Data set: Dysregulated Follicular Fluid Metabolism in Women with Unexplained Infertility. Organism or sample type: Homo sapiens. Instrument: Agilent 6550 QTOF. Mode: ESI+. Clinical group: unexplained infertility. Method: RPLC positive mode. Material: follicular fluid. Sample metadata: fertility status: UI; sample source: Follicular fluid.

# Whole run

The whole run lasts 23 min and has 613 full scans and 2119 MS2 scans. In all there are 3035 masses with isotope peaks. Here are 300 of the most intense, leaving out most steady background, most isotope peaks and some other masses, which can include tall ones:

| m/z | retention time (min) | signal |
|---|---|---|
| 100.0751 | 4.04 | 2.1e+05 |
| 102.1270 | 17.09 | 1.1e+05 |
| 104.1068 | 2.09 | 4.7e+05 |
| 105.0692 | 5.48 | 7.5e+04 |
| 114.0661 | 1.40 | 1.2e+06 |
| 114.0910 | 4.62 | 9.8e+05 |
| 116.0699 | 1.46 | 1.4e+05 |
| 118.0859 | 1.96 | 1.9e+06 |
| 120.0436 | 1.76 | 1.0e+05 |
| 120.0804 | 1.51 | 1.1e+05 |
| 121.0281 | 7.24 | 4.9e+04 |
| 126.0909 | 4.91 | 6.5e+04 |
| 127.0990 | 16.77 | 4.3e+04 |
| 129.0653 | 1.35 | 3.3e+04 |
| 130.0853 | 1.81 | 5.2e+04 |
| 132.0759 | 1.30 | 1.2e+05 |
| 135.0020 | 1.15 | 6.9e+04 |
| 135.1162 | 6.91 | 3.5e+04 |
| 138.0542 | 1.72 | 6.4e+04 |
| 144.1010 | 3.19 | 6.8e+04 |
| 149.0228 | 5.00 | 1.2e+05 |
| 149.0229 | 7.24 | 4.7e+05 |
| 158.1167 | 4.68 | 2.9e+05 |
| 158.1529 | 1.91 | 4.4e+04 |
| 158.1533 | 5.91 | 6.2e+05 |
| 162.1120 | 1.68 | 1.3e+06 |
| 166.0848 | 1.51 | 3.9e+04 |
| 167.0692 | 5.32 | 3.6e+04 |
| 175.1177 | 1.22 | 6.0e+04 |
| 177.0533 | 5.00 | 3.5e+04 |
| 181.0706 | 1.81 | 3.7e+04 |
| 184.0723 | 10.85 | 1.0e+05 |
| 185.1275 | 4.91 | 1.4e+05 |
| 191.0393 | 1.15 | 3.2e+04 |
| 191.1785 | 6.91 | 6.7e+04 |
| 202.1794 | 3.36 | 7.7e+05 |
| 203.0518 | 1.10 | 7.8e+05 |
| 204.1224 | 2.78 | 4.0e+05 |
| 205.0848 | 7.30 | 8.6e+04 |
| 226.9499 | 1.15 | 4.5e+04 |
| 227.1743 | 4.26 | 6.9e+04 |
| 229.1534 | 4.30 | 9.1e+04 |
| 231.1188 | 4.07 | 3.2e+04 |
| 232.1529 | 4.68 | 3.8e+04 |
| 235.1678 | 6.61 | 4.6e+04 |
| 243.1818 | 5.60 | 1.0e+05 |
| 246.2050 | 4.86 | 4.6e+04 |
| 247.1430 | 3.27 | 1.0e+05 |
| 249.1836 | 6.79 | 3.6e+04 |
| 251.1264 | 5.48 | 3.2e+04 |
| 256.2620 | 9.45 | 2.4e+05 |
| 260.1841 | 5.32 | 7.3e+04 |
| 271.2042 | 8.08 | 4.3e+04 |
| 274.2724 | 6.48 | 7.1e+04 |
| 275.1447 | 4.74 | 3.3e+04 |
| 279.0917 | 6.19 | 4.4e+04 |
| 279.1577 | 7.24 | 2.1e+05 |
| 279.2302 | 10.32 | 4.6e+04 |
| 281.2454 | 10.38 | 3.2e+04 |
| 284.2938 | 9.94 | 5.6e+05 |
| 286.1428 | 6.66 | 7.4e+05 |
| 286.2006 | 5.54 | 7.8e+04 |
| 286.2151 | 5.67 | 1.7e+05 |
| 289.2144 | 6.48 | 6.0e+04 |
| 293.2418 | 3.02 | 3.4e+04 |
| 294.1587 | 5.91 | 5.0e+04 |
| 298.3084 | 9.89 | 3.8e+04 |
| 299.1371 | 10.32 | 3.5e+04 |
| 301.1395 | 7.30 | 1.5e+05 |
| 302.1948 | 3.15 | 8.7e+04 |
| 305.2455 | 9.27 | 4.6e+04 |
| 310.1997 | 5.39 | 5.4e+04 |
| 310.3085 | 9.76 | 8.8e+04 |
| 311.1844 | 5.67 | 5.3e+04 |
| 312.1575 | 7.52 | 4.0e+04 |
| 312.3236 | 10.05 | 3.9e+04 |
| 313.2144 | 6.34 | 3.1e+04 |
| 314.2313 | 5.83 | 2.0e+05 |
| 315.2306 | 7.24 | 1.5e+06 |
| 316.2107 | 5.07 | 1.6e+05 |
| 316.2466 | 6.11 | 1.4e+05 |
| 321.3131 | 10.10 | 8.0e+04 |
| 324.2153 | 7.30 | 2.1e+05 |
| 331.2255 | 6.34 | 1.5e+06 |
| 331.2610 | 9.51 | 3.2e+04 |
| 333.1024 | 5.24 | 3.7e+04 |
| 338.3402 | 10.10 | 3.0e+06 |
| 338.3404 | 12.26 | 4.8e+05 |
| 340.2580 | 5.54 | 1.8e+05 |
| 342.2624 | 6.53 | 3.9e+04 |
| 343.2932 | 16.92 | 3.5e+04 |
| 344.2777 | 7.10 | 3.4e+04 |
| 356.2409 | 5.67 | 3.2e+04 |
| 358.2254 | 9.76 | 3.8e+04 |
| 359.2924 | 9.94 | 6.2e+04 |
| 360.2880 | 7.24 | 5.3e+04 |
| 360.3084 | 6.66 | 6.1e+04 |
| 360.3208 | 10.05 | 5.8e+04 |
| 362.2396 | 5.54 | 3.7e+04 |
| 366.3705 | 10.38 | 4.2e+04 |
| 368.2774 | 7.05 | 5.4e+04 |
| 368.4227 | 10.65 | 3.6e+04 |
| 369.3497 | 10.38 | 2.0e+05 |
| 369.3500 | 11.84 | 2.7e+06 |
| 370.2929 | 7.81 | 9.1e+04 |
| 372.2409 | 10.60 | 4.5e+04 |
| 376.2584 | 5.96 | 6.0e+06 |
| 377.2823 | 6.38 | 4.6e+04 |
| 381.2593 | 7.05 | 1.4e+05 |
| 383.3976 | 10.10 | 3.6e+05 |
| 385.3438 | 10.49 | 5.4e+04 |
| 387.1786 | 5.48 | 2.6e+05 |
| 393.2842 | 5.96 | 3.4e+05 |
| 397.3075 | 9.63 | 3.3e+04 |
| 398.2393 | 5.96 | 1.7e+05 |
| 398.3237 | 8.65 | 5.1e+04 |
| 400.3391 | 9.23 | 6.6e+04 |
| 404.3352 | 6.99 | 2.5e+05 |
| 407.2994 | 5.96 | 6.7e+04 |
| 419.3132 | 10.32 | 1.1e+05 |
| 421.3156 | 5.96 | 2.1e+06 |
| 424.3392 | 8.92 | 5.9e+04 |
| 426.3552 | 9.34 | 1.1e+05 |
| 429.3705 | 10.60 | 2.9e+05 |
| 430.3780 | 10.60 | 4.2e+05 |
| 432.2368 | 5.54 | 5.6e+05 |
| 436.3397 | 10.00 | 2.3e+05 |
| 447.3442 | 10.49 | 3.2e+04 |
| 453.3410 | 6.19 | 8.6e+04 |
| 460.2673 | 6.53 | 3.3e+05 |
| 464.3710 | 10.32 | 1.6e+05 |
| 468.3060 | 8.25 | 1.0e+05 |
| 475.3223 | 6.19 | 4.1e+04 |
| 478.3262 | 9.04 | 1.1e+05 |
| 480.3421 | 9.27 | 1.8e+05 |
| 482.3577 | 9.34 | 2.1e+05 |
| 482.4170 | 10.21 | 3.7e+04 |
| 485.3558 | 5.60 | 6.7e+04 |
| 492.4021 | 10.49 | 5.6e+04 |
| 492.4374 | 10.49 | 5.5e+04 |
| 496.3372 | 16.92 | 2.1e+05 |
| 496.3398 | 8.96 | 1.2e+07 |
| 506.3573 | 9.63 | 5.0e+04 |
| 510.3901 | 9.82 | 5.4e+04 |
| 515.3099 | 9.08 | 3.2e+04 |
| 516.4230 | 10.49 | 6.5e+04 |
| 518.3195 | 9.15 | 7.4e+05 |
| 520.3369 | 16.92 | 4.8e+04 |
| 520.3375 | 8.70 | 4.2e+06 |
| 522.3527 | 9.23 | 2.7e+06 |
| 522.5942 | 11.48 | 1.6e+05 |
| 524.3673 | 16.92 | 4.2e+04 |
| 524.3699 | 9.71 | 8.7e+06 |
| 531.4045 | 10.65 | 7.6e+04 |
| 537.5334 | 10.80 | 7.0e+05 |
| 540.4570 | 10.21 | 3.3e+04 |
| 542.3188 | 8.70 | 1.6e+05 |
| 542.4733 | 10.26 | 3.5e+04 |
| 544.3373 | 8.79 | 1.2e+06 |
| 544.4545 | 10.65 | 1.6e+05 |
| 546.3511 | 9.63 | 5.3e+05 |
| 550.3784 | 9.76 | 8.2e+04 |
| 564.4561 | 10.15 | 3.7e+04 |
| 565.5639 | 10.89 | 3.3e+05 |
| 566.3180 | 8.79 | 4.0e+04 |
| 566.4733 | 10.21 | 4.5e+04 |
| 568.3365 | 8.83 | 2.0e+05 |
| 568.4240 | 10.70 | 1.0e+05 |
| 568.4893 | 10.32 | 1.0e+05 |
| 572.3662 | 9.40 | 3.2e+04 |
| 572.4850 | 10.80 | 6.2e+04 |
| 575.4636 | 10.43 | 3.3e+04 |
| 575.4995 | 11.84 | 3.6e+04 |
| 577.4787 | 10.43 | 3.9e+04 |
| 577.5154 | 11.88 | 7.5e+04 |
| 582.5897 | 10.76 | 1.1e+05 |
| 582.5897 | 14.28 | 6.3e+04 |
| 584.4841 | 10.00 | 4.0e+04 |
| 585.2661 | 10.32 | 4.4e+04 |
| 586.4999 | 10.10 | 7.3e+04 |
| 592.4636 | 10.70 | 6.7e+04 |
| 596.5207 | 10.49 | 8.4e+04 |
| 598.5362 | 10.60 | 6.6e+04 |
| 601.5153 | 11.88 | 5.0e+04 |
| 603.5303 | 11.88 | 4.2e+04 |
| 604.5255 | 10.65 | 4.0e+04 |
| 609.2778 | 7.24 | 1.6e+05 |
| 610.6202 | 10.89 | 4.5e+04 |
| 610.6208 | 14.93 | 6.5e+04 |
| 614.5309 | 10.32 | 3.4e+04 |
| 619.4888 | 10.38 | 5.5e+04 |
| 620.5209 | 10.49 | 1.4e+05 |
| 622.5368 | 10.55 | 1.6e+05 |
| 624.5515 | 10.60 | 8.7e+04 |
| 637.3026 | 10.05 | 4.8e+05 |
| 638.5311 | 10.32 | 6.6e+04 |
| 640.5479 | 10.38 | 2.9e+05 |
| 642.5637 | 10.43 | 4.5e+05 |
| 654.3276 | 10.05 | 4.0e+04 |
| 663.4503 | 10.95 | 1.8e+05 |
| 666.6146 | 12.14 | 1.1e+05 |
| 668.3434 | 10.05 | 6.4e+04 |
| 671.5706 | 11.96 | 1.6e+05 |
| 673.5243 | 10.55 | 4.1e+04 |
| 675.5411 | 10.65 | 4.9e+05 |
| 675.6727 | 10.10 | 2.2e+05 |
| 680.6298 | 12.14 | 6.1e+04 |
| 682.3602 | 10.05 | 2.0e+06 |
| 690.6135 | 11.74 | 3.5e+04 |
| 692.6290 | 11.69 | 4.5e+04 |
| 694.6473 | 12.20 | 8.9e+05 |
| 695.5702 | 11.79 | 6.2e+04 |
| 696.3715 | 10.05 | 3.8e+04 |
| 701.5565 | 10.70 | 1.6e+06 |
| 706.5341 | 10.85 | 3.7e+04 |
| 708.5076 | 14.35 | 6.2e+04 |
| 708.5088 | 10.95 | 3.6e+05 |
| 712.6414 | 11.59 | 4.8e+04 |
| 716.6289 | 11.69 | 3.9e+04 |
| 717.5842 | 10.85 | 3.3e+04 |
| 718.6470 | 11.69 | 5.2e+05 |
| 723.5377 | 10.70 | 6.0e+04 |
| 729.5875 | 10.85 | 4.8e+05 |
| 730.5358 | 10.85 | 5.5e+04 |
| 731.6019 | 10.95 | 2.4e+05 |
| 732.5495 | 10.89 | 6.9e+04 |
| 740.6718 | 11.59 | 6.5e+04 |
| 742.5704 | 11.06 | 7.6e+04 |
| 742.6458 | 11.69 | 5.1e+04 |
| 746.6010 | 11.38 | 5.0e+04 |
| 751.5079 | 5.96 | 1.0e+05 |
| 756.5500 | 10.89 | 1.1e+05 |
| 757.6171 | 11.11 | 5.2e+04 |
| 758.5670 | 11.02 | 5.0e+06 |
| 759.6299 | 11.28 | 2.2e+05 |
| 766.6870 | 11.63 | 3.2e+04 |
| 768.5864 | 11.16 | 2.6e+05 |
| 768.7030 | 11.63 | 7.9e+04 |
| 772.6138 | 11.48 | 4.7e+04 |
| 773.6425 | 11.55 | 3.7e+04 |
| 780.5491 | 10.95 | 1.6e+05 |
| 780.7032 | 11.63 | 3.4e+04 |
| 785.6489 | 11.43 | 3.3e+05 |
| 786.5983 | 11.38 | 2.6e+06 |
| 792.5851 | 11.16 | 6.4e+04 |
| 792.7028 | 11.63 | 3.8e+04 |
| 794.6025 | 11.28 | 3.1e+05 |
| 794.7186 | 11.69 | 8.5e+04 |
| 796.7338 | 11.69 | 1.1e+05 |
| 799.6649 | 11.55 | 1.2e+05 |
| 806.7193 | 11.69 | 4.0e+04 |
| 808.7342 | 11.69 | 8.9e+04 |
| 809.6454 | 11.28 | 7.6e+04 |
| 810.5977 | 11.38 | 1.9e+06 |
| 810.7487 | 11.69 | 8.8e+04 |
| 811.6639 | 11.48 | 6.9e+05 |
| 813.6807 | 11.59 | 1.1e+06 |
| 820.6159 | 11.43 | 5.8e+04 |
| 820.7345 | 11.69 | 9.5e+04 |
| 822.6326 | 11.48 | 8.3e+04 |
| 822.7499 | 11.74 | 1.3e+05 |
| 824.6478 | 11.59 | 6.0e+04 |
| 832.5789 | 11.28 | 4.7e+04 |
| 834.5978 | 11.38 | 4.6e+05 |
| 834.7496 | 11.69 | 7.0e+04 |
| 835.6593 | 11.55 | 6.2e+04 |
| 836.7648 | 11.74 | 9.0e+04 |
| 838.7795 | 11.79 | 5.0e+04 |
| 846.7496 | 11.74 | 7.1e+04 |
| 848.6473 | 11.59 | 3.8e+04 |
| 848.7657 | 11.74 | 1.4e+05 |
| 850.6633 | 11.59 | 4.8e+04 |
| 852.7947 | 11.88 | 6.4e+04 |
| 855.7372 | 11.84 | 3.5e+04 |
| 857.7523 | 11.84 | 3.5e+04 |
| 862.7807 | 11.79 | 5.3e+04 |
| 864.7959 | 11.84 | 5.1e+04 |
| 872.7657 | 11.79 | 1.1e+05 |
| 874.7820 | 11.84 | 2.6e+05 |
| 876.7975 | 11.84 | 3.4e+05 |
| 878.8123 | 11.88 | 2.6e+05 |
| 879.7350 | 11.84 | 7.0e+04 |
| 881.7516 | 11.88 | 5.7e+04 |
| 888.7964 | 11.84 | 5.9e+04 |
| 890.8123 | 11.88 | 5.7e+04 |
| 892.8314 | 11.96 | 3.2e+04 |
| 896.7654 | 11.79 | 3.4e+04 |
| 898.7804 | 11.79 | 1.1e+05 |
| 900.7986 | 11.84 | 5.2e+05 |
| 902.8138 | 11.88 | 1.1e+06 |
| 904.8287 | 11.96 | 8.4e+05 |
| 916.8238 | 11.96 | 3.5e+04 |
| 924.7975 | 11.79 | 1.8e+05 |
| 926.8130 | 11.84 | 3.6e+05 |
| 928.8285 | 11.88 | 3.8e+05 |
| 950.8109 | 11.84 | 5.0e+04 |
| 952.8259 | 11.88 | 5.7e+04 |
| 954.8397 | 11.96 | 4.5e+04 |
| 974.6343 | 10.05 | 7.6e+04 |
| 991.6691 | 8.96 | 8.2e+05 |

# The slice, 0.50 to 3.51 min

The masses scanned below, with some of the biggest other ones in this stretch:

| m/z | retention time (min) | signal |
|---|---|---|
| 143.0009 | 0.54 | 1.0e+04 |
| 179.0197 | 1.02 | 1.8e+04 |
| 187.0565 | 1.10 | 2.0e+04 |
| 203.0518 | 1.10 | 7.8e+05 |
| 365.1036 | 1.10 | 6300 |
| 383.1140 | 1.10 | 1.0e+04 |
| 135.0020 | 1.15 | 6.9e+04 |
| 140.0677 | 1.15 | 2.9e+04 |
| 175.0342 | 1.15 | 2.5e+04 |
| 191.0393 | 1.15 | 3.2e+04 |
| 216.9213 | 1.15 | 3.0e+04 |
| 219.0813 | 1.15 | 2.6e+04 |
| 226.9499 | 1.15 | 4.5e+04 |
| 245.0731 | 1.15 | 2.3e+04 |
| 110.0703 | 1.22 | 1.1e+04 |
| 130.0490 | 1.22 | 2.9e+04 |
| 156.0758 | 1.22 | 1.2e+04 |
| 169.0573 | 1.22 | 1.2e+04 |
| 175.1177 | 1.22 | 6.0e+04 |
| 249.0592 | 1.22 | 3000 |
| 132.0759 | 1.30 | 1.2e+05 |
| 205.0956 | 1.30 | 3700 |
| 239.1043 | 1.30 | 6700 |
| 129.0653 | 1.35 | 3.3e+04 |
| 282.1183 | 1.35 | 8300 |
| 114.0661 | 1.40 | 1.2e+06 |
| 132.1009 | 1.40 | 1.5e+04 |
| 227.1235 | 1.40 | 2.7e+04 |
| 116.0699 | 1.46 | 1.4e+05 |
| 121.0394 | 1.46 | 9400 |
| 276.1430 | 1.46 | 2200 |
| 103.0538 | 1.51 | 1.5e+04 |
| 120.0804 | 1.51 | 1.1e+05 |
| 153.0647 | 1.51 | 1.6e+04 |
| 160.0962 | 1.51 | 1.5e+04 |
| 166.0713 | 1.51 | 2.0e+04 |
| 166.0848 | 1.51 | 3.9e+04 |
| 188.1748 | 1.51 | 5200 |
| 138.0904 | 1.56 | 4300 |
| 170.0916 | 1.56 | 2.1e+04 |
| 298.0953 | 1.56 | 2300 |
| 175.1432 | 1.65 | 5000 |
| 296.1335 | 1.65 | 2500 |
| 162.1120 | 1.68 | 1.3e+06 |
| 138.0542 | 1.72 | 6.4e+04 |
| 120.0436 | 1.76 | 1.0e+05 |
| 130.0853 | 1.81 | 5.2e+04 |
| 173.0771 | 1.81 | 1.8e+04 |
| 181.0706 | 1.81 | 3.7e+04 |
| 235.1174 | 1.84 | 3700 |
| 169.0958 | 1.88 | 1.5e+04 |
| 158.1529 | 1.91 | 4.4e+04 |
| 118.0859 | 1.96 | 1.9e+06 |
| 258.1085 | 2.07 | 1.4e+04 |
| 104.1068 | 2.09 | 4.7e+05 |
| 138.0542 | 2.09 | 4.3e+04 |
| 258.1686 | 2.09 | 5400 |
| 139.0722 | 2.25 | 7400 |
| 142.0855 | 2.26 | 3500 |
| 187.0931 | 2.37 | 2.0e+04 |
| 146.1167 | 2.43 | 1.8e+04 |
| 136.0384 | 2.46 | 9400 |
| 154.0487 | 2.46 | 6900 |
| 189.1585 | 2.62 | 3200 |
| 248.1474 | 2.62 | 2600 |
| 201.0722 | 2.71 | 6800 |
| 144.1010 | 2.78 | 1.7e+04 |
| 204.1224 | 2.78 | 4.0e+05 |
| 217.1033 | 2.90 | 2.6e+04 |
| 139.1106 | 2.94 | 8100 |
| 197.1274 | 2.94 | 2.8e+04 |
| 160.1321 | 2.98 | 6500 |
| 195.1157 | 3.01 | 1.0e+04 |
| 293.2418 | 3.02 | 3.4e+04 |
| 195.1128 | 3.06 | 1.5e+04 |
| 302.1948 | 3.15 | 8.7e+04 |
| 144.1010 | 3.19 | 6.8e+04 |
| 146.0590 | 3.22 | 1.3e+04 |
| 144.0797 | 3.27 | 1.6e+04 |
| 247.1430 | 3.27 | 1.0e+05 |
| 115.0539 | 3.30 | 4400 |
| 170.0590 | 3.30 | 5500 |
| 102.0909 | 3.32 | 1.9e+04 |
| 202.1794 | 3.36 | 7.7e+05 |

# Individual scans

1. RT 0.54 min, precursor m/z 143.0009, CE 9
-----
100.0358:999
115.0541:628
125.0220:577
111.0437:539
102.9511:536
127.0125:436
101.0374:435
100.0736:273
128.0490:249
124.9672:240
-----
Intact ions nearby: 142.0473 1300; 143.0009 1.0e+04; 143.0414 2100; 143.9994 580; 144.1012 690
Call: No annotation.

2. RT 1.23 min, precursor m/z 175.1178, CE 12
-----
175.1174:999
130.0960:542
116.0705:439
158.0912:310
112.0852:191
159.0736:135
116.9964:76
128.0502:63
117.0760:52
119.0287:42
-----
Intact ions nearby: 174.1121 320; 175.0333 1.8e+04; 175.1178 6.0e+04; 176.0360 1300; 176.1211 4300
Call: [M+H]+ of C6H14N4O2, probably Arginine, NC(N)=NCCCC(N)C(=O)O.
Ranked candidates for C6H14N4O2 [M+H]+: Arginine, NC(N)=NCCCC(N)C(=O)O (0.86); something else (0.14)
Peaks: 116.0705 C5H10NO2+; 130.0960 C5H12N3O+; 158.0912 C6H12N3O2+; 175.1174 precursor

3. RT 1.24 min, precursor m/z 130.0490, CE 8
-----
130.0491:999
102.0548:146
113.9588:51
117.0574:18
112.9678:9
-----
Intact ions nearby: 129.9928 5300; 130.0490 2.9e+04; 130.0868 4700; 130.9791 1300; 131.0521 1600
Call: Ion formula C5H8NO3+; adduct and structure open.
Peaks: 102.0548 C4H8NO2+; 130.0491 precursor

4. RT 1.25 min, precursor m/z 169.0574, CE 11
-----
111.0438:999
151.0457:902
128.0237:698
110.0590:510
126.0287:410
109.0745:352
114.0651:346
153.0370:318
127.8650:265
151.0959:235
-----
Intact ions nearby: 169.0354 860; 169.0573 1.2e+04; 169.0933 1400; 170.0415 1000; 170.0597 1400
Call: Best ion formula, uncertain: C5H10N2NaO3+. The call may need more than this one scan.

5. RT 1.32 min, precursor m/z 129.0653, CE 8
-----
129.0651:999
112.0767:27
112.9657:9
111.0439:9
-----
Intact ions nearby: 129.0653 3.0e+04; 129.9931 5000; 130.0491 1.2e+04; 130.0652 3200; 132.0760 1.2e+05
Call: C5H9N2O2+; most likely C5H8N2O2 as [M+H]+. No structure assigned.

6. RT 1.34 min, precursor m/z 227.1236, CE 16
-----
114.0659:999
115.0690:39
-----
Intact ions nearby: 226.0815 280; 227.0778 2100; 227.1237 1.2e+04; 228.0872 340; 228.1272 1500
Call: Ion formula C8H15N6O2+; adduct and structure open.
Peaks: 114.0659 C4H8N3O+

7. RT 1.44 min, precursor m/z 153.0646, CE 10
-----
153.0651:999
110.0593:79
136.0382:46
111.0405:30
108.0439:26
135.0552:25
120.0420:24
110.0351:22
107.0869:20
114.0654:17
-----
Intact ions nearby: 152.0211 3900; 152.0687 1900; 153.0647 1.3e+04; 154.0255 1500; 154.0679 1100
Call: Ion formula C7H9N2O2+; adduct and structure open.
Peaks: 108.0439 C6H6NO+; 110.0351 C6H6O2+•; 110.0593 C6H8NO+; 135.0552 C7H7N2O+; 136.0382 C7H6NO2+; 153.0651 precursor

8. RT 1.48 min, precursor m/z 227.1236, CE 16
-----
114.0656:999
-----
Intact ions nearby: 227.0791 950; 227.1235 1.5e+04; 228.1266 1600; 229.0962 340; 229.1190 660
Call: Ion formula C8H15N6O2+; adduct and structure open. A better scan would help confirm this.
Peaks: 114.0656 C4H8N3O+

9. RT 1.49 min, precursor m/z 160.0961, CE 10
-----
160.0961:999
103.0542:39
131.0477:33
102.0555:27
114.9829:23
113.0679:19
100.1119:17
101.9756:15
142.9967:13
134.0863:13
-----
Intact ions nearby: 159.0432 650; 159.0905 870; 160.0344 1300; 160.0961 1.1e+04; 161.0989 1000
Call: Best ion formula, uncertain: C7H14NO3+.

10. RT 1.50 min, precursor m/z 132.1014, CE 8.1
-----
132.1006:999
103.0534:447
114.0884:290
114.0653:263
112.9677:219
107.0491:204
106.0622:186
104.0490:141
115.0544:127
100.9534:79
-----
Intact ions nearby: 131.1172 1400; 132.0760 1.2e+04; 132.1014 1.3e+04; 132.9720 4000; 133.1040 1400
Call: Best ion formula, uncertain: C6H14NO2+. The spectrum may be mixed.

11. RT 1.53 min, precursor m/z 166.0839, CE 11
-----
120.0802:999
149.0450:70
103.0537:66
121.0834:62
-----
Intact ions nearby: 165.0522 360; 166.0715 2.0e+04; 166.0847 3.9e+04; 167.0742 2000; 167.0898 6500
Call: Ion formula C9H12NO2+; adduct and structure open.
Peaks: 103.0537 C8H7+; 120.0802 C8H10N+

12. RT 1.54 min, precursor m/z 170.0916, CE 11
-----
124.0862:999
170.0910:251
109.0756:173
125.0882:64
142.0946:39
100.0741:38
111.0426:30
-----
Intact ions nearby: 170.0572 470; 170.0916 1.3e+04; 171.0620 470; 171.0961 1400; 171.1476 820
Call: Best ion formula, uncertain: C7H12N3O2+. The call may need more than this one scan.
Ranked candidates for C7H11N3O2 [M+H]+: 1-Methyl-L-histidine, Cn1cnc(CC(N)C(=O)O)c1 (0.54); something else (0.46)
Peaks: 109.0756 C6H9N2+; 124.0862 C6H10N3+; 170.0910 precursor

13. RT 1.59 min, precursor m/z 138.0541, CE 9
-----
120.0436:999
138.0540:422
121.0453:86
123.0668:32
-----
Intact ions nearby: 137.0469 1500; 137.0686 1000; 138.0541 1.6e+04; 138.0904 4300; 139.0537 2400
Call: Ion formula C7H8NO2+; adduct and structure open.
Peaks: 120.0436 C7H6NO+; 138.0540 precursor

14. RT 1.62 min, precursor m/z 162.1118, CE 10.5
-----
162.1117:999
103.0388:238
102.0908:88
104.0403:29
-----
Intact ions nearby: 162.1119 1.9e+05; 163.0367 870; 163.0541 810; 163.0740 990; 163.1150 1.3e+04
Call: Ion formula C7H16NO3+; adduct and structure open.
Peaks: 102.0908 C5H12NO+; 103.0388 C4H7O3+; 162.1117 precursor

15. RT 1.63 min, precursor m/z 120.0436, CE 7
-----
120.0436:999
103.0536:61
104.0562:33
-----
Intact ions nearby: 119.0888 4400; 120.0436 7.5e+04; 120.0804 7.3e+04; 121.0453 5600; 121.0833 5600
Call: Comes out with scan 13, which has this ion among its fragments, so it may be a piece formed before the scan. From this scan alone: Ion formula C7H6NO+; adduct and structure open. This ion alone may not settle the call.

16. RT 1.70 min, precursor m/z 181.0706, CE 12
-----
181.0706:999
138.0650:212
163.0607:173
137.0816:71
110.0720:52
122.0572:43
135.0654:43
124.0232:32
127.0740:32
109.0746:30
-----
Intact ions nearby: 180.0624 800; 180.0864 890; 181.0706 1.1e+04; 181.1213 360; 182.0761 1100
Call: [M+H]+ of C7H8N4O2, probably Theobromine, Cn1cnc2c1c(=O)[nH]c(=O)n2C.
Ranked candidates for C7H8N4O2 [M+H]+: Theobromine, Cn1cnc2c1c(=O)[nH]c(=O)n2C (0.75); 1-methyl-7,8-dihydropteridine-2,4-dione, Cn1c2c(c(=O)[nH]c1=O)N=CCN2 (0.04); something else (0.21)
Peaks: 109.0746 C6H9N2+; 122.0572 C5H6N4+•; 135.0654 C6H7N4+; 137.0816 C6H9N4+; 138.0650 C6H8N3O+; 163.0607 C7H7N4O+; 181.0706 precursor

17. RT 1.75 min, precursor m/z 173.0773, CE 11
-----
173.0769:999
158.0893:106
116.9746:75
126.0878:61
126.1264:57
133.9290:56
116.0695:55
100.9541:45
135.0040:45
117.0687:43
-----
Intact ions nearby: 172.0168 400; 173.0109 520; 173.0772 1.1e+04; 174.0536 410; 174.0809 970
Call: Low-mass fragments fit 116.0695 C5H10NO2+.

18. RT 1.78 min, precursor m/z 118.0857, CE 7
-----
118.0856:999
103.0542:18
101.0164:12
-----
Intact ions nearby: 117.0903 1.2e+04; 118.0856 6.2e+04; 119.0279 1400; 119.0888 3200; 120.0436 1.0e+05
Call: Best ion formula, uncertain: C5H12NO2+.

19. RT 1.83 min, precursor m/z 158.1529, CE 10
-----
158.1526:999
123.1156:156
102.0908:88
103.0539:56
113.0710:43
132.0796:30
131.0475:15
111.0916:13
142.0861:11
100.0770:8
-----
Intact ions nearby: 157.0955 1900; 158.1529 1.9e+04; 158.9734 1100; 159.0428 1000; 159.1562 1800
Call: Ion formula C9H20NO+; adduct and structure open.
Peaks: 102.0908 C5H12NO+; 123.1156 C9H15+; 158.1526 precursor

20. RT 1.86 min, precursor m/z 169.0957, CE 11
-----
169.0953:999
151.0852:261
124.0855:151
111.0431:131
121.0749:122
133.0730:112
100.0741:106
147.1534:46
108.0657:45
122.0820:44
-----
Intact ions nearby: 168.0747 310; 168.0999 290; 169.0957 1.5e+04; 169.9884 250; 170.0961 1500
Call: Best ion formula, uncertain: C8H13N2O2+.
Peaks: 100.0741 C5H10NO+; 111.0431 C6H7O2+; 121.0749 C7H9N2+; 151.0852 C8H11N2O+; 169.0953 precursor

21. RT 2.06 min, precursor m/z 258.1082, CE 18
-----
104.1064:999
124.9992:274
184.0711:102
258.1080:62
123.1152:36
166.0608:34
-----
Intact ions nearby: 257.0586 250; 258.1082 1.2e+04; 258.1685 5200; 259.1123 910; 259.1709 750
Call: Ion formula C8H21NO6P+; adduct and structure open. Likely class: Glycerophospholipids.
Peaks: 104.1064 C5H14NO+; 124.9992 C2H6O4P+; 258.1080 precursor

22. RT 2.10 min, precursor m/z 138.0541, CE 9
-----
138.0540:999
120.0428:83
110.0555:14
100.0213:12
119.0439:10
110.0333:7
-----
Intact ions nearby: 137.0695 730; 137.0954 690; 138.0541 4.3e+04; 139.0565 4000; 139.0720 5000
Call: Ion formula C7H8NO2+; adduct and structure open. A better scan would help confirm this.
Peaks: 120.0428 C7H6NO+; 138.0540 precursor

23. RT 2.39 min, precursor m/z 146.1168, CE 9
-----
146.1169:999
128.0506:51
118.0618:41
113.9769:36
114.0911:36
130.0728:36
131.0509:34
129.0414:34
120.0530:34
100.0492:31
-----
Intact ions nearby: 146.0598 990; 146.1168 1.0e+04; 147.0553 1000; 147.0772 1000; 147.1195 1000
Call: Best ion formula, uncertain: C7H16NO2+.

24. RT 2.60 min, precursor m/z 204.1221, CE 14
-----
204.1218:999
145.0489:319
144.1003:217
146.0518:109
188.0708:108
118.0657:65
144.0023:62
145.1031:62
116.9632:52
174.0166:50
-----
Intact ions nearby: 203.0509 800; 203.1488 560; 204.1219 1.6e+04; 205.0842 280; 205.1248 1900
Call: Ion formula C9H18NO4+; adduct and structure open.

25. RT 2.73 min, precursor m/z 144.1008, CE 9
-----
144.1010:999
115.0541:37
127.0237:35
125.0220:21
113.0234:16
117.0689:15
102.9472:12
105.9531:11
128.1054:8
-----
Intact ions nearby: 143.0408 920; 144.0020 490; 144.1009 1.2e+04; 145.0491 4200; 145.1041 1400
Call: Appears at about the same time as scan 24, which has this ion among its fragments, so it may be a piece broken off in the ion source. Going by this scan only: No annotation.

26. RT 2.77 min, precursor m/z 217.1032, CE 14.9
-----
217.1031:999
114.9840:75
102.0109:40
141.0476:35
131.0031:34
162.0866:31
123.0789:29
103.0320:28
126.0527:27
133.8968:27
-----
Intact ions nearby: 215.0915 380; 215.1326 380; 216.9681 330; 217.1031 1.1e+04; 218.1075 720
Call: Unknown.

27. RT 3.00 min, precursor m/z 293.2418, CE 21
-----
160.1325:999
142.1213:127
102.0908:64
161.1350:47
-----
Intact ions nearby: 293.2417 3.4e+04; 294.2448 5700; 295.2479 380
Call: [M+H]+ of C14H32N2O4, probably Edetol, CC(O)CN(CCN(CC(C)O)CC(C)O)CC(C)O. Likely class: Organonitrogen compounds.
Ranked candidates for C14H32N2O4 [M+H]+: Edetol, CC(O)CN(CCN(CC(C)O)CC(C)O)CC(C)O (0.78); something else (0.22)
Peaks: 102.0908 C5H12NO+; 142.1213 C8H16NO+; 160.1325 C8H18NO2+

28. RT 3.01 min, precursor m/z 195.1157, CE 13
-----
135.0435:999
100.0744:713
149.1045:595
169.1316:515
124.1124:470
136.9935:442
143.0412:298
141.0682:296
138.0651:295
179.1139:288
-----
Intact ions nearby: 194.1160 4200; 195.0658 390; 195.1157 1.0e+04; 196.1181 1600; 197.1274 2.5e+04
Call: No confident match or formula.

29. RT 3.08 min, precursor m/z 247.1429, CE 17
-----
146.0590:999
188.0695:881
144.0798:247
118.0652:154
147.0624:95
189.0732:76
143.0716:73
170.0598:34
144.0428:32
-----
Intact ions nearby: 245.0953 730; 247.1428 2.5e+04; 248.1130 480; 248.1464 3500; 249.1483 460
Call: Ion formula C14H19N2O2+; adduct and structure open. Likely class: Carboxylic acids and derivatives.
Peaks: 118.0652 C8H8N+; 144.0798 C10H10N+; 146.0590 C9H8NO+; 188.0695 C11H10NO2+

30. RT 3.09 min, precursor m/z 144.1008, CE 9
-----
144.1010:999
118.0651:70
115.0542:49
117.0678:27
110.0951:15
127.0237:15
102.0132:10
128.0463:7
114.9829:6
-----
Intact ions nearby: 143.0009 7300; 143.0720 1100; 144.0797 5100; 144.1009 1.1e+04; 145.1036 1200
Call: Best ion formula, uncertain: C7H14NO2+.

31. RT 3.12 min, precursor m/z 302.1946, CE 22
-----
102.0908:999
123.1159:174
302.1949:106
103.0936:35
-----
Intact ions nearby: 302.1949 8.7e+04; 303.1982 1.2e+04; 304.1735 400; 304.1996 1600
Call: C15H28NO5+; most likely C15H27NO5 as [M+H]+. No structure assigned.
Ranked candidates for C15H27NO5 [M+H]+: CC1(C)CC(OC(=O)CCC(=O)O)CC(C)(C)N1CCO (0.49); CCON1C(C)(C)CC(OC(=O)CCC(=O)O)CC1(C)C (0.10); CC(O)N1C(C)(C)CC(OC(=O)CCC(=O)O)CC1(C)C (0.05); something else (0.36)
Peaks: 102.0908 C5H12NO+; 123.1159 C9H15+; 302.1949 precursor

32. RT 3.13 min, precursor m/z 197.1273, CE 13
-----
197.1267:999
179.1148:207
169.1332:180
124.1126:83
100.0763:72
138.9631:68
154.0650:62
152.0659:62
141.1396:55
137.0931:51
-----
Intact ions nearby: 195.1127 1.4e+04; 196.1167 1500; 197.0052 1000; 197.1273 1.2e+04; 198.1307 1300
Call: Best ion formula, uncertain: C10H17N2O2+.

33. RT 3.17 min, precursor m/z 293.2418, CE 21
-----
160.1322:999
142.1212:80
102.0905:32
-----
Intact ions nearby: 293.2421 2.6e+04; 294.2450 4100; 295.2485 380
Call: [M+H]+ of C14H32N2O4, probably Edetol, CC(O)CN(CCN(CC(C)O)CC(C)O)CC(C)O. Likely class: Organonitrogen compounds.
Ranked candidates for C14H32N2O4 [M+H]+: Edetol, CC(O)CN(CCN(CC(C)O)CC(C)O)CC(C)O (0.78); something else (0.22)
Peaks: 142.1212 C8H16NO+; 160.1322 C8H18NO2+

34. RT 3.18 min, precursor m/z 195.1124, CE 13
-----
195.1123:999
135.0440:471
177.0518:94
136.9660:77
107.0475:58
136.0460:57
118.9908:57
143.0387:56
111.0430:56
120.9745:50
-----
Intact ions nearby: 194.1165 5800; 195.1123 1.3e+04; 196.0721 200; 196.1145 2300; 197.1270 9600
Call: Best ion formula, uncertain: C10H15N2O2+. The call may need more than this one scan.
Peaks: 107.0475 C7H7O+; 111.0430 C6H7O2+; 135.0440 C8H7O2+; 195.1123 precursor

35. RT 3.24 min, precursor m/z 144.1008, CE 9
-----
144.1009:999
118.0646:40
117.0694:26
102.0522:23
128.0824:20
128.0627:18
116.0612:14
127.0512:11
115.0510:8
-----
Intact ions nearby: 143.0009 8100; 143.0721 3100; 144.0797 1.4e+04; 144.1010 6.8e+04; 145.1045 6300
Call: Best ion formula, uncertain: C7H14NO2+.

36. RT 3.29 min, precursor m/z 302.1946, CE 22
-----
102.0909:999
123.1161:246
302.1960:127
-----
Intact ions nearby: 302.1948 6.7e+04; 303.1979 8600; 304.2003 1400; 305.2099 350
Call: Tentatively CC1(C)CC(OC(=O)CCC(=O)O)CC(C)(C)N1CCO (C15H27NO5, [M+H]+).
Ranked candidates for C15H27NO5 [M+H]+: CC1(C)CC(OC(=O)CCC(=O)O)CC(C)(C)N1CCO (0.66); CC1(C)CC(O)CC(C)(C)N1CCOC(=O)CCC(=O)O (0.05); CCON1C(C)(C)CC(OC(=O)CCC(=O)O)CC1(C)C (0.04); CC(O)N1C(C)(C)CC(OC(=O)CCC(=O)O)CC1(C)C (0.03); something else (0.22)
Peaks: 102.0909 C5H12NO+; 123.1161 C9H15+; 302.1960 precursor

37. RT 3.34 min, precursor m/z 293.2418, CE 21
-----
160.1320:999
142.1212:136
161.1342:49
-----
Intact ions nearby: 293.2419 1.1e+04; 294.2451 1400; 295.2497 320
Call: [M+H]+ of C14H32N2O4, probably Edetol, CC(O)CN(CCN(CC(C)O)CC(C)O)CC(C)O. Likely class: Organonitrogen compounds.
Ranked candidates for C14H32N2O4 [M+H]+: Edetol, CC(O)CN(CCN(CC(C)O)CC(C)O)CC(C)O (0.78); something else (0.22)
Peaks: 142.1212 C8H16NO+; 160.1320 C8H18NO2+

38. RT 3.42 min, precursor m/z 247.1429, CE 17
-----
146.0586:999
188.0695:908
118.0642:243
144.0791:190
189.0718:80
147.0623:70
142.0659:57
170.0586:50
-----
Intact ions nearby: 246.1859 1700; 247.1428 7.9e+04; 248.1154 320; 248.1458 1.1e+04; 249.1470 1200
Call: Ion formula C14H19N2O2+; adduct and structure open. Likely class: Carboxylic acids and derivatives.
Peaks: 118.0642 C8H8N+; 144.0791 C10H10N+; 146.0586 C9H8NO+; 170.0586 C11H8NO+; 188.0695 C11H10NO2+

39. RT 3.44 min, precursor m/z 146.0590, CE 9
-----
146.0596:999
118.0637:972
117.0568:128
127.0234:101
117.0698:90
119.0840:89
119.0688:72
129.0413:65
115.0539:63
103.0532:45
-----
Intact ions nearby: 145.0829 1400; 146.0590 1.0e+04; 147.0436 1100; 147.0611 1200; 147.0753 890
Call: This mass peaks at the same time as that of scan 29, whose fragments include this mass, so it may be a piece formed before the scan. Without that clue: Best ion formula, uncertain: C9H8NO+. The call may need more than this one scan.
Peaks: 103.0532 C8H7+; 117.0568 C8H7N+•; 118.0637 C8H8N+; 146.0596 precursor

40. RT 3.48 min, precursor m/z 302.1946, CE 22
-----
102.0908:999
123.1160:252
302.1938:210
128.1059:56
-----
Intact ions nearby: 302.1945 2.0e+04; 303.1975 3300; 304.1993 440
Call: Tentatively CC1(C)CC(OC(=O)CCC(=O)O)CC(C)(C)N1CCO (C15H27NO5, [M+H]+).
Ranked candidates for C15H27NO5 [M+H]+: CC1(C)CC(OC(=O)CCC(=O)O)CC(C)(C)N1CCO (0.65); CC1(C)CC(O)CC(C)(C)N1CCOC(=O)CCC(=O)O (0.05); CCON1C(C)(C)CC(OC(=O)CCC(=O)O)CC1(C)C (0.04); CC(O)N1C(C)(C)CC(OC(=O)CCC(=O)O)CC1(C)C (0.03); something else (0.23)
Peaks: 102.0908 C5H12NO+; 123.1160 C9H15+; 128.1059 C7H14NO+; 302.1938 precursor

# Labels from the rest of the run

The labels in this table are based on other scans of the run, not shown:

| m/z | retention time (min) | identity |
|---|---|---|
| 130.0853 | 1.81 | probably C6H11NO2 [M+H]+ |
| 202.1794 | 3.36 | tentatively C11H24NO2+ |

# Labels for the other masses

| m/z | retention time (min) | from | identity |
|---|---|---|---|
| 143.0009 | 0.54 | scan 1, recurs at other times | unassigned (perhaps background, or a peak's tail) |
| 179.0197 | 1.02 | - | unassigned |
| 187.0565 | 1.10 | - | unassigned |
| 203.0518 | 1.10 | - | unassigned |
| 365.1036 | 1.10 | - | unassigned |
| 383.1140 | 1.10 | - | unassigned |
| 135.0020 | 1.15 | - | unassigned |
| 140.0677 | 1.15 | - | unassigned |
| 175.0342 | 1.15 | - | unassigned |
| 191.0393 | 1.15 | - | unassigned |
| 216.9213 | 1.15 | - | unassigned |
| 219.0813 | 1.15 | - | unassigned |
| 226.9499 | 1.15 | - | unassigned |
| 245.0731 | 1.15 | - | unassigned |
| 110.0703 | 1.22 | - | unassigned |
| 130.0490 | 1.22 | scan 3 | C5H8NO3+ |
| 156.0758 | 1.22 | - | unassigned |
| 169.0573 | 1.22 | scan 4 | tentatively C5H10N2NaO3+ |
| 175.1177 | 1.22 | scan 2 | likely Arginine, C6H14N4O2 [M+H]+ |
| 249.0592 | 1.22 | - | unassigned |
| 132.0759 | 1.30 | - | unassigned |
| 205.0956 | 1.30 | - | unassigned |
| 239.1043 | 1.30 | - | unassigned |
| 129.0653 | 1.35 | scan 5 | probably C5H8N2O2 [M+H]+ |
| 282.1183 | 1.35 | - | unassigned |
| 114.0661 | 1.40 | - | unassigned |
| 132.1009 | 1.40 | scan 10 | tentatively C6H14NO2+ (the spectrum may be mixed) |
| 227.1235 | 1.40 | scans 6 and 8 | C8H15N6O2+ |
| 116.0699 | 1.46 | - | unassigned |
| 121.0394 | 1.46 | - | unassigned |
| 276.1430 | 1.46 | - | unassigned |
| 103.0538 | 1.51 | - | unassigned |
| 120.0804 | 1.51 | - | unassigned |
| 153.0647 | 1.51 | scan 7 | C7H9N2O2+ |
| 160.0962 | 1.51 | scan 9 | tentatively C7H14NO3+ |
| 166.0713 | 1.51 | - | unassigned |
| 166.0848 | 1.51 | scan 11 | C9H12NO2+ |
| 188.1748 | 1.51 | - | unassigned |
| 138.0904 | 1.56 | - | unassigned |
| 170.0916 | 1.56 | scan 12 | tentatively C7H12N3O2+ |
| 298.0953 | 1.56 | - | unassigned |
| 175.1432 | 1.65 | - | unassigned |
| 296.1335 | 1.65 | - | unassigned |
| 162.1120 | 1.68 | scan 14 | C7H16NO3+ |
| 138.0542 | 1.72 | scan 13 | C7H8NO2+ |
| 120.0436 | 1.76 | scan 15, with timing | C7H6NO+, probably an in-source fragment of the molecule that gives 138.0542 (C7H8NO2+) |
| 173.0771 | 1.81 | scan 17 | unassigned |
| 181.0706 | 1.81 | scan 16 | likely Theobromine, C7H8N4O2 [M+H]+ |
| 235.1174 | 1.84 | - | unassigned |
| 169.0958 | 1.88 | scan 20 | tentatively C8H13N2O2+ |
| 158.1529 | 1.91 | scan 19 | C9H20NO+ |
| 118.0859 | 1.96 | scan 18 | tentatively C5H12NO2+ |
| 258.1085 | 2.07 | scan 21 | C8H21NO6P+ |
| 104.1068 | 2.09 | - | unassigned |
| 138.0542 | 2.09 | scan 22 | probably C7H8NO2+ |
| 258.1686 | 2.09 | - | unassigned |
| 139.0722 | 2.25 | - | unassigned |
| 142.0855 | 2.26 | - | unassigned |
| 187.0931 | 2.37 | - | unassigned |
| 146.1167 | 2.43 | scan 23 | tentatively C7H16NO2+ |
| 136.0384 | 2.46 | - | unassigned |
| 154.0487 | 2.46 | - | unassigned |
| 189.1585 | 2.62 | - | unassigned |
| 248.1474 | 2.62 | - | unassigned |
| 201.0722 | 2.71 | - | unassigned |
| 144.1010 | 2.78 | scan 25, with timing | probably an in-source fragment of the molecule that gives 204.1224 (C9H18NO4+) |
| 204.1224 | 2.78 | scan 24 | probably C9H18NO4+ |
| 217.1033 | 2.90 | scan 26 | unassigned |
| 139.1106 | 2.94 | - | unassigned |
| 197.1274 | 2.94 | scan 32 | tentatively C10H17N2O2+ |
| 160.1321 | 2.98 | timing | probably an in-source fragment of the molecule that gives 293.2418 (likely Edetol), usually a lab contaminant |
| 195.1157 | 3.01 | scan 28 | unassigned |
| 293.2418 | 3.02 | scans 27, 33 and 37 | likely Edetol, C14H32N2O4 [M+H]+, usually a lab contaminant |
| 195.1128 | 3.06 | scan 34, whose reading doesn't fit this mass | unassigned |
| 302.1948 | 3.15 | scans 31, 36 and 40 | tentatively CC1(C)CC(OC(=O)CCC(=O)O)CC(C)(C)N1CCO, C15H27NO5 [M+H]+, usually a lab contaminant |
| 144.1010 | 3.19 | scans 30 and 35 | tentatively C7H14NO2+ |
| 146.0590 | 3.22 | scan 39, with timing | C9H8NO+, probably an in-source fragment of the molecule that gives 247.1430 (C14H19N2O2+) |
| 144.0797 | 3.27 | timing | probably an in-source fragment of the molecule that gives 247.1430 (C14H19N2O2+) |
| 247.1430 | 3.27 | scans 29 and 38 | C14H19N2O2+ |
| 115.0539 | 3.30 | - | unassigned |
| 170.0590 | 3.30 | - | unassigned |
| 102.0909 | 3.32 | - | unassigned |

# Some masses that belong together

- At 3.02 min, 2 masses probably come from one molecule, likely Edetol (C14H32N2O4), usually a lab contaminant: 293.2418 [M+H]+ and 160.1321 fragment.